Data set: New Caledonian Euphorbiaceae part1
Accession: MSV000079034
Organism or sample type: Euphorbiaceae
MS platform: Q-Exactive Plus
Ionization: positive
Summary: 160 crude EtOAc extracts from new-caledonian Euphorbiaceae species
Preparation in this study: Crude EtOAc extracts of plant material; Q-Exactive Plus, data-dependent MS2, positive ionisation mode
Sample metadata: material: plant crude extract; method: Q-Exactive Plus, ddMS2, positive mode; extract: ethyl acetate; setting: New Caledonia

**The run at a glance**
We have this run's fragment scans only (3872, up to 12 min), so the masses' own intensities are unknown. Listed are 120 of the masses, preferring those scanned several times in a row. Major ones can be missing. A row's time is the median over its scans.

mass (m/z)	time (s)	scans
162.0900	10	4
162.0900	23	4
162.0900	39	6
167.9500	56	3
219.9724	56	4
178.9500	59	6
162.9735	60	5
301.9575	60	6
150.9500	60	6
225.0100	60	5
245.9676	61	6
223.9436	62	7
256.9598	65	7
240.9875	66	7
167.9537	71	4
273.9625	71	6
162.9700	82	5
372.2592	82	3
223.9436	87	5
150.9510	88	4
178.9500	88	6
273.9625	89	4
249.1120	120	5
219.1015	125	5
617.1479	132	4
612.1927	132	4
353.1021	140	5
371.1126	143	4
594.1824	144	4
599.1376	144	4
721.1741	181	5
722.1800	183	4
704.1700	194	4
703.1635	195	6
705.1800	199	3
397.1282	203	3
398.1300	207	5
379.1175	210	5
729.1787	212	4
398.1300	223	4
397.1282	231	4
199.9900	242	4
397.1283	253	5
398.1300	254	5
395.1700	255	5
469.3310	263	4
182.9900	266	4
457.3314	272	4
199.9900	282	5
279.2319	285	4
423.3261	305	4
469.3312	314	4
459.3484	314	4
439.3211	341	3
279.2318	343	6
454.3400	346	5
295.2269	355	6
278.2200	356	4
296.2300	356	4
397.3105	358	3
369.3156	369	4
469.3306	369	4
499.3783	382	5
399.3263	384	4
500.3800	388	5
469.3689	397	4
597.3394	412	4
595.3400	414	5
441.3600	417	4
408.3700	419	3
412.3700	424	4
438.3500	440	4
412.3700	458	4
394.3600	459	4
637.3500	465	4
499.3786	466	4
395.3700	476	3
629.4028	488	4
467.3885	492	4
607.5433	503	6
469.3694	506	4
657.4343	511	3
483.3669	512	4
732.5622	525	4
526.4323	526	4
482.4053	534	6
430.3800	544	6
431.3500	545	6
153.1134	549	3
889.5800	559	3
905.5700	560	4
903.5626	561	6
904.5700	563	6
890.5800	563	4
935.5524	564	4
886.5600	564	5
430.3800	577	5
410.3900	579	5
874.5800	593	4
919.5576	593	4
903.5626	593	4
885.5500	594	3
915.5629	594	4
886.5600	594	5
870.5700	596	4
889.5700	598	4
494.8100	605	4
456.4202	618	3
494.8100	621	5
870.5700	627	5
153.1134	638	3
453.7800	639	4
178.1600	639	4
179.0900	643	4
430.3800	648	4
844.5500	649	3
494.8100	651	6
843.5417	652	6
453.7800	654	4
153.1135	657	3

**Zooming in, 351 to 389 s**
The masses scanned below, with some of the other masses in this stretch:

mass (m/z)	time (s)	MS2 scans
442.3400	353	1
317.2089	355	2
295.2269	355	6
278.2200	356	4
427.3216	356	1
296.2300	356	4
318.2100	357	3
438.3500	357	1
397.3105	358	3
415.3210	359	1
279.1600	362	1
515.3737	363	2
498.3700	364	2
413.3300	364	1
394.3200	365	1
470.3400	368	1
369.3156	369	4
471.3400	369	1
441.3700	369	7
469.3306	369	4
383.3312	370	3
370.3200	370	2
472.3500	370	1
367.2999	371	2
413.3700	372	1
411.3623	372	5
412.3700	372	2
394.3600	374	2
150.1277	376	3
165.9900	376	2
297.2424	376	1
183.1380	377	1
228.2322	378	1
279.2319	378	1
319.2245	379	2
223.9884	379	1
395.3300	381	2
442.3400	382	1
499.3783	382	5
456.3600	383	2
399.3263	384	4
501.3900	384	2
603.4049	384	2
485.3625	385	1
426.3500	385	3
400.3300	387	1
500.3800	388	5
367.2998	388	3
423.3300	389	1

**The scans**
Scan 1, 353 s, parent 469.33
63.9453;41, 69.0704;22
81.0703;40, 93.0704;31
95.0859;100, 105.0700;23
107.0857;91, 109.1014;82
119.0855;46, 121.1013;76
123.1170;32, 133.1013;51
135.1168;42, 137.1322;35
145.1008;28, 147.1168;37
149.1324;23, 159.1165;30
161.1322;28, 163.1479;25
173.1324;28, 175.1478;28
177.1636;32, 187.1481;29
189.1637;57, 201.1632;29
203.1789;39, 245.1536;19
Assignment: [M+H]+ of C30H44O4; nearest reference CC1(C(=O)O)CCC2(C)CCC3(C)C(=C2C1)CC(=O)C1C2(C)CCC(=O)C(C)(C)C2CCC13C, or a close isomer.
Assigned peaks:
m/z 189.1637 C14H21+
m/z 187.1481 C14H19+
m/z 177.1636 C13H21+
m/z 175.1478 C13H19+
m/z 173.1324 C13H17+
m/z 163.1479 C12H19+
m/z 161.1322 C12H17+
m/z 159.1165 C12H15+
m/z 149.1324 C11H17+
m/z 147.1168 C11H15+
m/z 145.1008 C11H13+
m/z 133.1013 C10H13+
m/z 123.1170 C9H15+
m/z 119.0855 C9H11+
m/z 109.1014 C8H13+
m/z 107.0857 C8H11+
m/z 105.0700 C8H9+
m/z 95.0859 C7H11+
m/z 93.0704 C7H9+
m/z 81.0703 C6H9+
m/z 69.0704 C5H9+

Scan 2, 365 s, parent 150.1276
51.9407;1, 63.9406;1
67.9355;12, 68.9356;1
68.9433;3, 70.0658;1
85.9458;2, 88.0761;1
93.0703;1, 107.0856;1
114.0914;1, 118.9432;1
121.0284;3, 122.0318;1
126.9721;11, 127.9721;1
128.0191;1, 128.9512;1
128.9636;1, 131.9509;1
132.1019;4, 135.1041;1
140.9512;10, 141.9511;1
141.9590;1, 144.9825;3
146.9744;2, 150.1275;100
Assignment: Low-mass fragments fit 107.0856 C8H11+, 93.0703 C7H9+, 70.0658 C4H8N+.

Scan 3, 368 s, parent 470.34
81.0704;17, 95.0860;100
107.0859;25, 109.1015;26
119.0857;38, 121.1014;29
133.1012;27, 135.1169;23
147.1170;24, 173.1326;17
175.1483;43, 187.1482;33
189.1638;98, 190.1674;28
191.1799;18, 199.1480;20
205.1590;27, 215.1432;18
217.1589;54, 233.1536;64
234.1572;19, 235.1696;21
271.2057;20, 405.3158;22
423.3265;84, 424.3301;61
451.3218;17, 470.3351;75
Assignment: Low-mass fragments fit 173.1326 C13H17+, 147.1170 C11H15+, 133.1012 C10H13+, 119.0857 C9H11+, 109.1015 C8H13+, 107.0859 C8H11+, 95.0860 C7H11+, 81.0704 C6H9+.

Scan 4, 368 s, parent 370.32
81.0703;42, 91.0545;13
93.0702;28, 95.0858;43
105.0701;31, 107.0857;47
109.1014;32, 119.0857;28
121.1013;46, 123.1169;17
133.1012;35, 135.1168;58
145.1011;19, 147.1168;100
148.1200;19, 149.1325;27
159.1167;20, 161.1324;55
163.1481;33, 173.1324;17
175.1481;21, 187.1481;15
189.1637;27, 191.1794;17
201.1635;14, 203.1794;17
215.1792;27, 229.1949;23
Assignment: Low-mass fragments fit 173.1324 C13H17+, 163.1481 C12H19+, 161.1324 C12H17+, 159.1167 C12H15+, 149.1325 C11H17+, 147.1168 C11H15+, 145.1011 C11H13+, 133.1012 C10H13+, 123.1169 C9H15+, 119.0857 C9H11+, 109.1014 C8H13+, 107.0857 C8H11+, 105.0701 C8H9+, 95.0858 C7H11+, 93.0702 C7H9+, 91.0545 C7H7+, 81.0703 C6H9+.

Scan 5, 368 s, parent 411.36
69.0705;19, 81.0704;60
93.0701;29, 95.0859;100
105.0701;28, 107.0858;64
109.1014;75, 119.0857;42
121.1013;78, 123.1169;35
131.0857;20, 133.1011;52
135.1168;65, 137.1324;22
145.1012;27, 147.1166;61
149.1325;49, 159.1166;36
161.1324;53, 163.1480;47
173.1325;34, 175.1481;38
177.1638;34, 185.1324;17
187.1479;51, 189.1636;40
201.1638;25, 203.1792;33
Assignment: Low-mass fragments fit 173.1325 C13H17+, 163.1480 C12H19+, 161.1324 C12H17+, 159.1166 C12H15+, 149.1325 C11H17+, 147.1166 C11H15+, 145.1012 C11H13+, 137.1324 C10H17+, 133.1011 C10H13+, 131.0857 C10H11+, 123.1169 C9H15+, 119.0857 C9H11+, 109.1014 C8H13+, 107.0858 C8H11+, 105.0701 C8H9+, 95.0859 C7H11+, 93.0701 C7H9+, 81.0704 C6H9+, 69.0705 C5H9+.

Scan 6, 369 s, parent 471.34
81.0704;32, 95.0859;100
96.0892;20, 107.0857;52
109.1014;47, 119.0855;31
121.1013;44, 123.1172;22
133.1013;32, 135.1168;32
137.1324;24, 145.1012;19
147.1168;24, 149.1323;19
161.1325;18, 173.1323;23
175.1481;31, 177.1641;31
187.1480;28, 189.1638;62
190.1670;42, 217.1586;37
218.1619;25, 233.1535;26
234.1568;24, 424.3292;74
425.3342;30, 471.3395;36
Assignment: Low-mass fragments fit 173.1323 C13H17+, 161.1325 C12H17+, 149.1323 C11H17+, 147.1168 C11H15+, 145.1012 C11H13+, 137.1324 C10H17+, 133.1013 C10H13+, 123.1172 C9H15+, 119.0855 C9H11+, 109.1014 C8H13+, 107.0857 C8H11+, 95.0859 C7H11+, 81.0704 C6H9+.

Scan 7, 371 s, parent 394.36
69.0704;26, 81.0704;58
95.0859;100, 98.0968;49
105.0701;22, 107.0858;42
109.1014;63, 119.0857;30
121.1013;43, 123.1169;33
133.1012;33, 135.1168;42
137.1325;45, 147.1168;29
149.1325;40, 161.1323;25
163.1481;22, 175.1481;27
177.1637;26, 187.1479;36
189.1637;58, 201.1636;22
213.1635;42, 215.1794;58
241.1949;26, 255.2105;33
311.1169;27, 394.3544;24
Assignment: Low-mass fragments fit 163.1481 C12H19+, 161.1323 C12H17+, 149.1325 C11H17+, 147.1168 C11H15+, 137.1325 C10H17+, 133.1012 C10H13+, 123.1169 C9H15+, 119.0857 C9H11+, 109.1014 C8H13+, 107.0858 C8H11+, 105.0701 C8H9+, 98.0968 C6H12N+, 95.0859 C7H11+, 81.0704 C6H9+, 69.0704 C5H9+.

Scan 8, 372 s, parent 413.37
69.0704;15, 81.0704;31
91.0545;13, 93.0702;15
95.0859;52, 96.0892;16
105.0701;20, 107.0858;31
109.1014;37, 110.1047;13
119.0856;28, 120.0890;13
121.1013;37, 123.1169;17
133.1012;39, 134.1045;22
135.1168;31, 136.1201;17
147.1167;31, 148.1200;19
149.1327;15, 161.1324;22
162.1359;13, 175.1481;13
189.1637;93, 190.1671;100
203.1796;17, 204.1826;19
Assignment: Low-mass fragments fit 161.1324 C12H17+, 149.1327 C11H17+, 147.1167 C11H15+, 133.1012 C10H13+, 123.1169 C9H15+, 119.0856 C9H11+, 109.1014 C8H13+, 107.0858 C8H11+, 105.0701 C8H9+, 95.0859 C7H11+, 93.0702 C7H9+, 91.0545 C7H7+, 81.0704 C6H9+, 69.0704 C5H9+.

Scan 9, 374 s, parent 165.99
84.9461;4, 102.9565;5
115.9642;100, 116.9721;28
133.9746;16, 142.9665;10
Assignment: Reads as inorganic or metal-containing ion.

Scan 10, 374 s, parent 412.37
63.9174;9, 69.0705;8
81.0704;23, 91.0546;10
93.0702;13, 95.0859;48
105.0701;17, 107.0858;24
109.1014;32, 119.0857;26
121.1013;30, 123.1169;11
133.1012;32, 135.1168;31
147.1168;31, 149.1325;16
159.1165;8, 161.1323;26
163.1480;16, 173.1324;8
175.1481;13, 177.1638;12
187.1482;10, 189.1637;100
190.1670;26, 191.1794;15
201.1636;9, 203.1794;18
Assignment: Low-mass fragments fit 173.1324 C13H17+, 163.1480 C12H19+, 161.1323 C12H17+, 159.1165 C12H15+, 149.1325 C11H17+, 147.1168 C11H15+, 133.1012 C10H13+, 123.1169 C9H15+, 119.0857 C9H11+, 109.1014 C8H13+, 107.0858 C8H11+, 105.0701 C8H9+, 95.0859 C7H11+, 93.0702 C7H9+, 91.0546 C7H7+, 81.0704 C6H9+, 69.0705 C5H9+.

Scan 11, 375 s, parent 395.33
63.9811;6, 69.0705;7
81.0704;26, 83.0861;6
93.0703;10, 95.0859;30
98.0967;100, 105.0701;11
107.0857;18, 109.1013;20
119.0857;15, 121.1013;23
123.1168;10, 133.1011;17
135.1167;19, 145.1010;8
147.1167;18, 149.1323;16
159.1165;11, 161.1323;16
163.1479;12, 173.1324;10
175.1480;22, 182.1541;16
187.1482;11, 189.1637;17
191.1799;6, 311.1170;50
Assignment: Low-mass fragments fit 173.1324 C13H17+, 163.1479 C12H19+, 161.1323 C12H17+, 159.1165 C12H15+, 149.1323 C11H17+, 147.1167 C11H15+, 145.1010 C11H13+, 133.1011 C10H13+, 123.1168 C9H15+, 119.0857 C9H11+, 109.1013 C8H13+, 107.0857 C8H11+, 105.0701 C8H9+, 98.0967 C6H12N+, 95.0859 C7H11+, 93.0703 C7H9+, 83.0861 C6H11+, 81.0704 C6H9+, 69.0705 C5H9+.

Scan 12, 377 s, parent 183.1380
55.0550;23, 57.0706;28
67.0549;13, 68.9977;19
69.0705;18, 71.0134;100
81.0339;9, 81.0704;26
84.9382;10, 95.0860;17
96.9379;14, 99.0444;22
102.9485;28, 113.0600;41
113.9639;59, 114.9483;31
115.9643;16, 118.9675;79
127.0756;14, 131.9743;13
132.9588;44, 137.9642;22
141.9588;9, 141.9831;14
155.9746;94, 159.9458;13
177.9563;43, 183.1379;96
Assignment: Low-mass fragments fit 127.0756 C7H11O2+, 113.0600 C6H9O2+, 99.0444 C5H7O2+, 95.0860 C7H11+, 81.0704 C6H9+, 81.0339 C5H5O+, 71.0134 C3H3O2+, 69.0705 C5H9+, 67.0549 C5H7+.

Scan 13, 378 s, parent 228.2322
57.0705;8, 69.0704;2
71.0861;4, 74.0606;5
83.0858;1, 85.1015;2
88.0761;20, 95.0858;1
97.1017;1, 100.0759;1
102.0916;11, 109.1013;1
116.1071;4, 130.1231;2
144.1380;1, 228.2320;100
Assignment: Low-mass fragments fit 130.1231 C7H16NO+, 116.1071 C6H14NO+, 102.0916 C5H12NO+, 100.0759 C5H10NO+, 97.1017 C7H13+, 88.0761 C4H10NO+, 85.1015 C6H13+, 83.0858 C6H11+, 74.0606 C3H8NO+, 71.0861 C5H11+, 69.0704 C5H9+.

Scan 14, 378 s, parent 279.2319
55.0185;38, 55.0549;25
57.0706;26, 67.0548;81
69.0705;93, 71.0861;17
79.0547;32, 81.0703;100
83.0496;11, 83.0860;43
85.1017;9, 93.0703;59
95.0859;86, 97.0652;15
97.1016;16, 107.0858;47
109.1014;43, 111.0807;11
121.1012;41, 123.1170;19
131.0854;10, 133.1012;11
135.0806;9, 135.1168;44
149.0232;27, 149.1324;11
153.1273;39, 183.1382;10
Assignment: C18H32O3, seen as [M+H-H2O]+: FA 18:2;O. Belongs to fatty acid.
Assigned peaks:
m/z 149.1324 C11H17+ (C7H14O2 lost)
m/z 135.0806 C9H11O+ (C9H20O lost)
m/z 133.1012 C10H13+ (C8H18O2 lost)
m/z 131.0854 C10H11+
m/z 123.1170 C9H15+ (C9H16O2 lost)
m/z 111.0807 C7H11O+ (C11H20O lost)
m/z 109.1014 C8H13+ (C10H18O2 lost)
m/z 107.0858 C8H11+ (C10H20O2 lost)
m/z 97.1016 C7H13+ (C11H18O2 lost)
m/z 97.0652 C6H9O+ (C12H22O lost)
m/z 95.0859 C7H11+ (C11H20O2 lost)
m/z 93.0703 C7H9+ (C11H22O2 lost)
m/z 85.1017 C6H13+ (C12H18O2 lost)
m/z 83.0860 C6H11+ (C12H20O2 lost)
m/z 83.0496 C5H7O+ (C13H24O lost)
m/z 81.0703 C6H9+ (C12H22O2 lost)
m/z 79.0547 C6H7+
m/z 71.0861 C5H11+
m/z 69.0705 C5H9+
m/z 67.0548 C5H7+
m/z 57.0706 C4H9+
m/z 55.0549 C4H7+

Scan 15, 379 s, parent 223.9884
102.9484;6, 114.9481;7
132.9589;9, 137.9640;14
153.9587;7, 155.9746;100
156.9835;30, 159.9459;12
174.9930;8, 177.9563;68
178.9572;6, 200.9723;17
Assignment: Reads as inorganic or metal-containing ion.

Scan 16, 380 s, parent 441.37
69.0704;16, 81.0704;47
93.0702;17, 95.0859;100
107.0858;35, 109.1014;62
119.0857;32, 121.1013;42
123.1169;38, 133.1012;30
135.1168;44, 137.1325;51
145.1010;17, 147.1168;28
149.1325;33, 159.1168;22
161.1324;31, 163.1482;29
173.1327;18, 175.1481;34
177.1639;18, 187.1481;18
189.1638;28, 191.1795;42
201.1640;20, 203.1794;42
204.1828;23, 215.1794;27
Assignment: Low-mass fragments fit 173.1327 C13H17+, 163.1482 C12H19+, 161.1324 C12H17+, 159.1168 C12H15+, 149.1325 C11H17+, 147.1168 C11H15+, 145.1010 C11H13+, 137.1325 C10H17+, 133.1012 C10H13+, 123.1169 C9H15+, 119.0857 C9H11+, 109.1014 C8H13+, 107.0858 C8H11+, 95.0859 C7H11+, 93.0702 C7H9+, 81.0704 C6H9+, 69.0704 C5H9+.

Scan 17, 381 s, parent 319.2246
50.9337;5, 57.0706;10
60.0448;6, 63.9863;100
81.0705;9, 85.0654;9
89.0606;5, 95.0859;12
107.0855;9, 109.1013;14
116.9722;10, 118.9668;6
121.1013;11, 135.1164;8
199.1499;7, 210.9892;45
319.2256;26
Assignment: Low-mass fragments fit 109.1013 C8H13+, 107.0855 C8H11+, 95.0859 C7H11+, 85.0654 C5H9O+, 81.0705 C6H9+, 60.0448 C2H6NO+.

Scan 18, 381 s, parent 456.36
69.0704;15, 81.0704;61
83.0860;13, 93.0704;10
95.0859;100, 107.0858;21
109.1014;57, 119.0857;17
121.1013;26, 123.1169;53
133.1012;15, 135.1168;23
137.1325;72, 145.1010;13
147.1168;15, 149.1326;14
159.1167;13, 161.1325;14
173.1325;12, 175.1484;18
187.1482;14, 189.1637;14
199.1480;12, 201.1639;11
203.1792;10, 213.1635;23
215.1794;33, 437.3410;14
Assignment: Low-mass fragments fit 173.1325 C13H17+, 161.1325 C12H17+, 159.1167 C12H15+, 149.1326 C11H17+, 147.1168 C11H15+, 145.1010 C11H13+, 137.1325 C10H17+, 133.1012 C10H13+, 123.1169 C9H15+, 119.0857 C9H11+, 109.1014 C8H13+, 107.0858 C8H11+, 95.0859 C7H11+, 93.0704 C7H9+, 83.0860 C6H11+, 81.0704 C6H9+, 69.0704 C5H9+.

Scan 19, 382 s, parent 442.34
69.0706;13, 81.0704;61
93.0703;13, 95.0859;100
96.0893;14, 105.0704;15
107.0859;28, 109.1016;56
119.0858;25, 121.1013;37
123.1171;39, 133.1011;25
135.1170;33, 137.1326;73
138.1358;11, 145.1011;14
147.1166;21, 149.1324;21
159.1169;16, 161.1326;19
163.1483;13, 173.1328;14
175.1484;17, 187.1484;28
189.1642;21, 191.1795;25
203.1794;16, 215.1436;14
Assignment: Ion C29H45O3+, likely [M+H]+ of C29H44O3; structure open. What was isolated is the M+1 isotope of that ion.

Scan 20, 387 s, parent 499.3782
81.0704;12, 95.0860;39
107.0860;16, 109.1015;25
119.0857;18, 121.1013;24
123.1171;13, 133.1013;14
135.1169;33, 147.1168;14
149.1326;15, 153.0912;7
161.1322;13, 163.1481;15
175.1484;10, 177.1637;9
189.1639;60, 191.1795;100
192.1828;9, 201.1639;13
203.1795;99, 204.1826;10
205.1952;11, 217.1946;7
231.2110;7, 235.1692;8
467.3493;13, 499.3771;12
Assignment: Ursolic acid 3-acetate, C32H50O4, [M+H]+, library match (level 2). SMILES CC(=O)OC1CCC2(C)C(CCC3(C)C2CC=C2C4C(C)C(C)CCC4(C(=O)O)CCC23C)C1(C)C Alternative with the same formula: Oleanolic acid 3-acetate (CC(=O)OC1CCC2(C)C(CCC3(C)C2CC=C2C4CC(C)(C)CCC4(C(=O)O)CCC23C)C1(C)C). (Lipids and lipid-like molecules / Prenol lipids).
Assigned peaks:
m/z 499.3771 precursor
m/z 235.1692 C15H23O2+
m/z 231.2110 C17H27+
m/z 217.1946 C16H25+
m/z 205.1952 C15H25+
m/z 203.1795 C15H23+
m/z 201.1639 C15H21+
m/z 191.1795 C14H23+
m/z 189.1639 C14H21+
m/z 177.1637 C13H21+
m/z 175.1484 C13H19+
m/z 163.1481 C12H19+
m/z 161.1322 C12H17+
m/z 153.0912 C9H13O2+
m/z 149.1326 C11H17+
m/z 147.1168 C11H15+
m/z 133.1013 C10H13+
m/z 123.1171 C9H15+
m/z 119.0857 C9H11+
m/z 109.1015 C8H13+
m/z 107.0860 C8H11+
m/z 95.0860 C7H11+
m/z 81.0704 C6H9+

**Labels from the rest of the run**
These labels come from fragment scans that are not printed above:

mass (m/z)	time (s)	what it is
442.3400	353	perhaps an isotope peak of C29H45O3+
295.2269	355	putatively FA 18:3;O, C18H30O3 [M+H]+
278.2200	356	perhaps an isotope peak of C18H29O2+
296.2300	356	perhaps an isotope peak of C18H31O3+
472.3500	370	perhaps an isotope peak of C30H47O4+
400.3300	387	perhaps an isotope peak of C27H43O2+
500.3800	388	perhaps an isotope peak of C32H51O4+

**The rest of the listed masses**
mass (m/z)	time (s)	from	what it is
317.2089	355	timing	probably [M+Na]+ of the molecule that gives 295.2269 (putatively FA 18:3;O)
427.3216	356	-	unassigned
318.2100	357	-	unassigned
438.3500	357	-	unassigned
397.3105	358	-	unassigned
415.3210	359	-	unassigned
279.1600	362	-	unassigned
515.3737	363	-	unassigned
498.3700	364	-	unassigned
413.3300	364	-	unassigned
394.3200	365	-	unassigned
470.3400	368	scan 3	unassigned
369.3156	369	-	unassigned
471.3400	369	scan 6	unassigned
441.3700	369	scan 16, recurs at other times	unassigned (perhaps background, or a peak's tail)
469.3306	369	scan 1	tentatively CC1(C(=O)O)CCC2(C)CCC3(C)C(=C2C1)CC(=O)C1C2(C)CCC(=O)C(C)(C)C2CCC13C or an isomer, C30H44O4 [M+H]+
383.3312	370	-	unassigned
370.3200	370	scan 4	unassigned
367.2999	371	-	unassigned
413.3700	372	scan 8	unassigned
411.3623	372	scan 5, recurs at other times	unassigned (perhaps background, or a peak's tail)
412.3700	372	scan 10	unassigned
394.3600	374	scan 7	unassigned
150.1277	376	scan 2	unassigned
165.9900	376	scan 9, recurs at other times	probably an inorganic or metal-containing ion (perhaps background, or a peak's tail)
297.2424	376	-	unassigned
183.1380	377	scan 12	unassigned
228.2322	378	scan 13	unassigned
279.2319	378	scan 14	putatively FA 18:2;O, C18H32O3 [M+H-H2O]+
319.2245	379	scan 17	unassigned
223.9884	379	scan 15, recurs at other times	probably an inorganic or metal-containing ion (perhaps background, or a peak's tail)
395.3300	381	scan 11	unassigned
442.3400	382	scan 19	perhaps an isotope peak of C29H45O3+
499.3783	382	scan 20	putatively Ursolic acid 3-acetate or an isomer, C32H50O4 [M+H]+
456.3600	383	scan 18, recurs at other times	unassigned (perhaps background, or a peak's tail)
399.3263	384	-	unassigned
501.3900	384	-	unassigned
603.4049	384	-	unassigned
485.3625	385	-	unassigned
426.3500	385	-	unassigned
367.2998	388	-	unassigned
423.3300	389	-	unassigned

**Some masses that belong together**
- At 355 s, 2 masses probably come from one molecule, putatively FA 18:3;O (C18H30O3): 295.2269 [M+H]+ and 317.2089 [M+Na]+.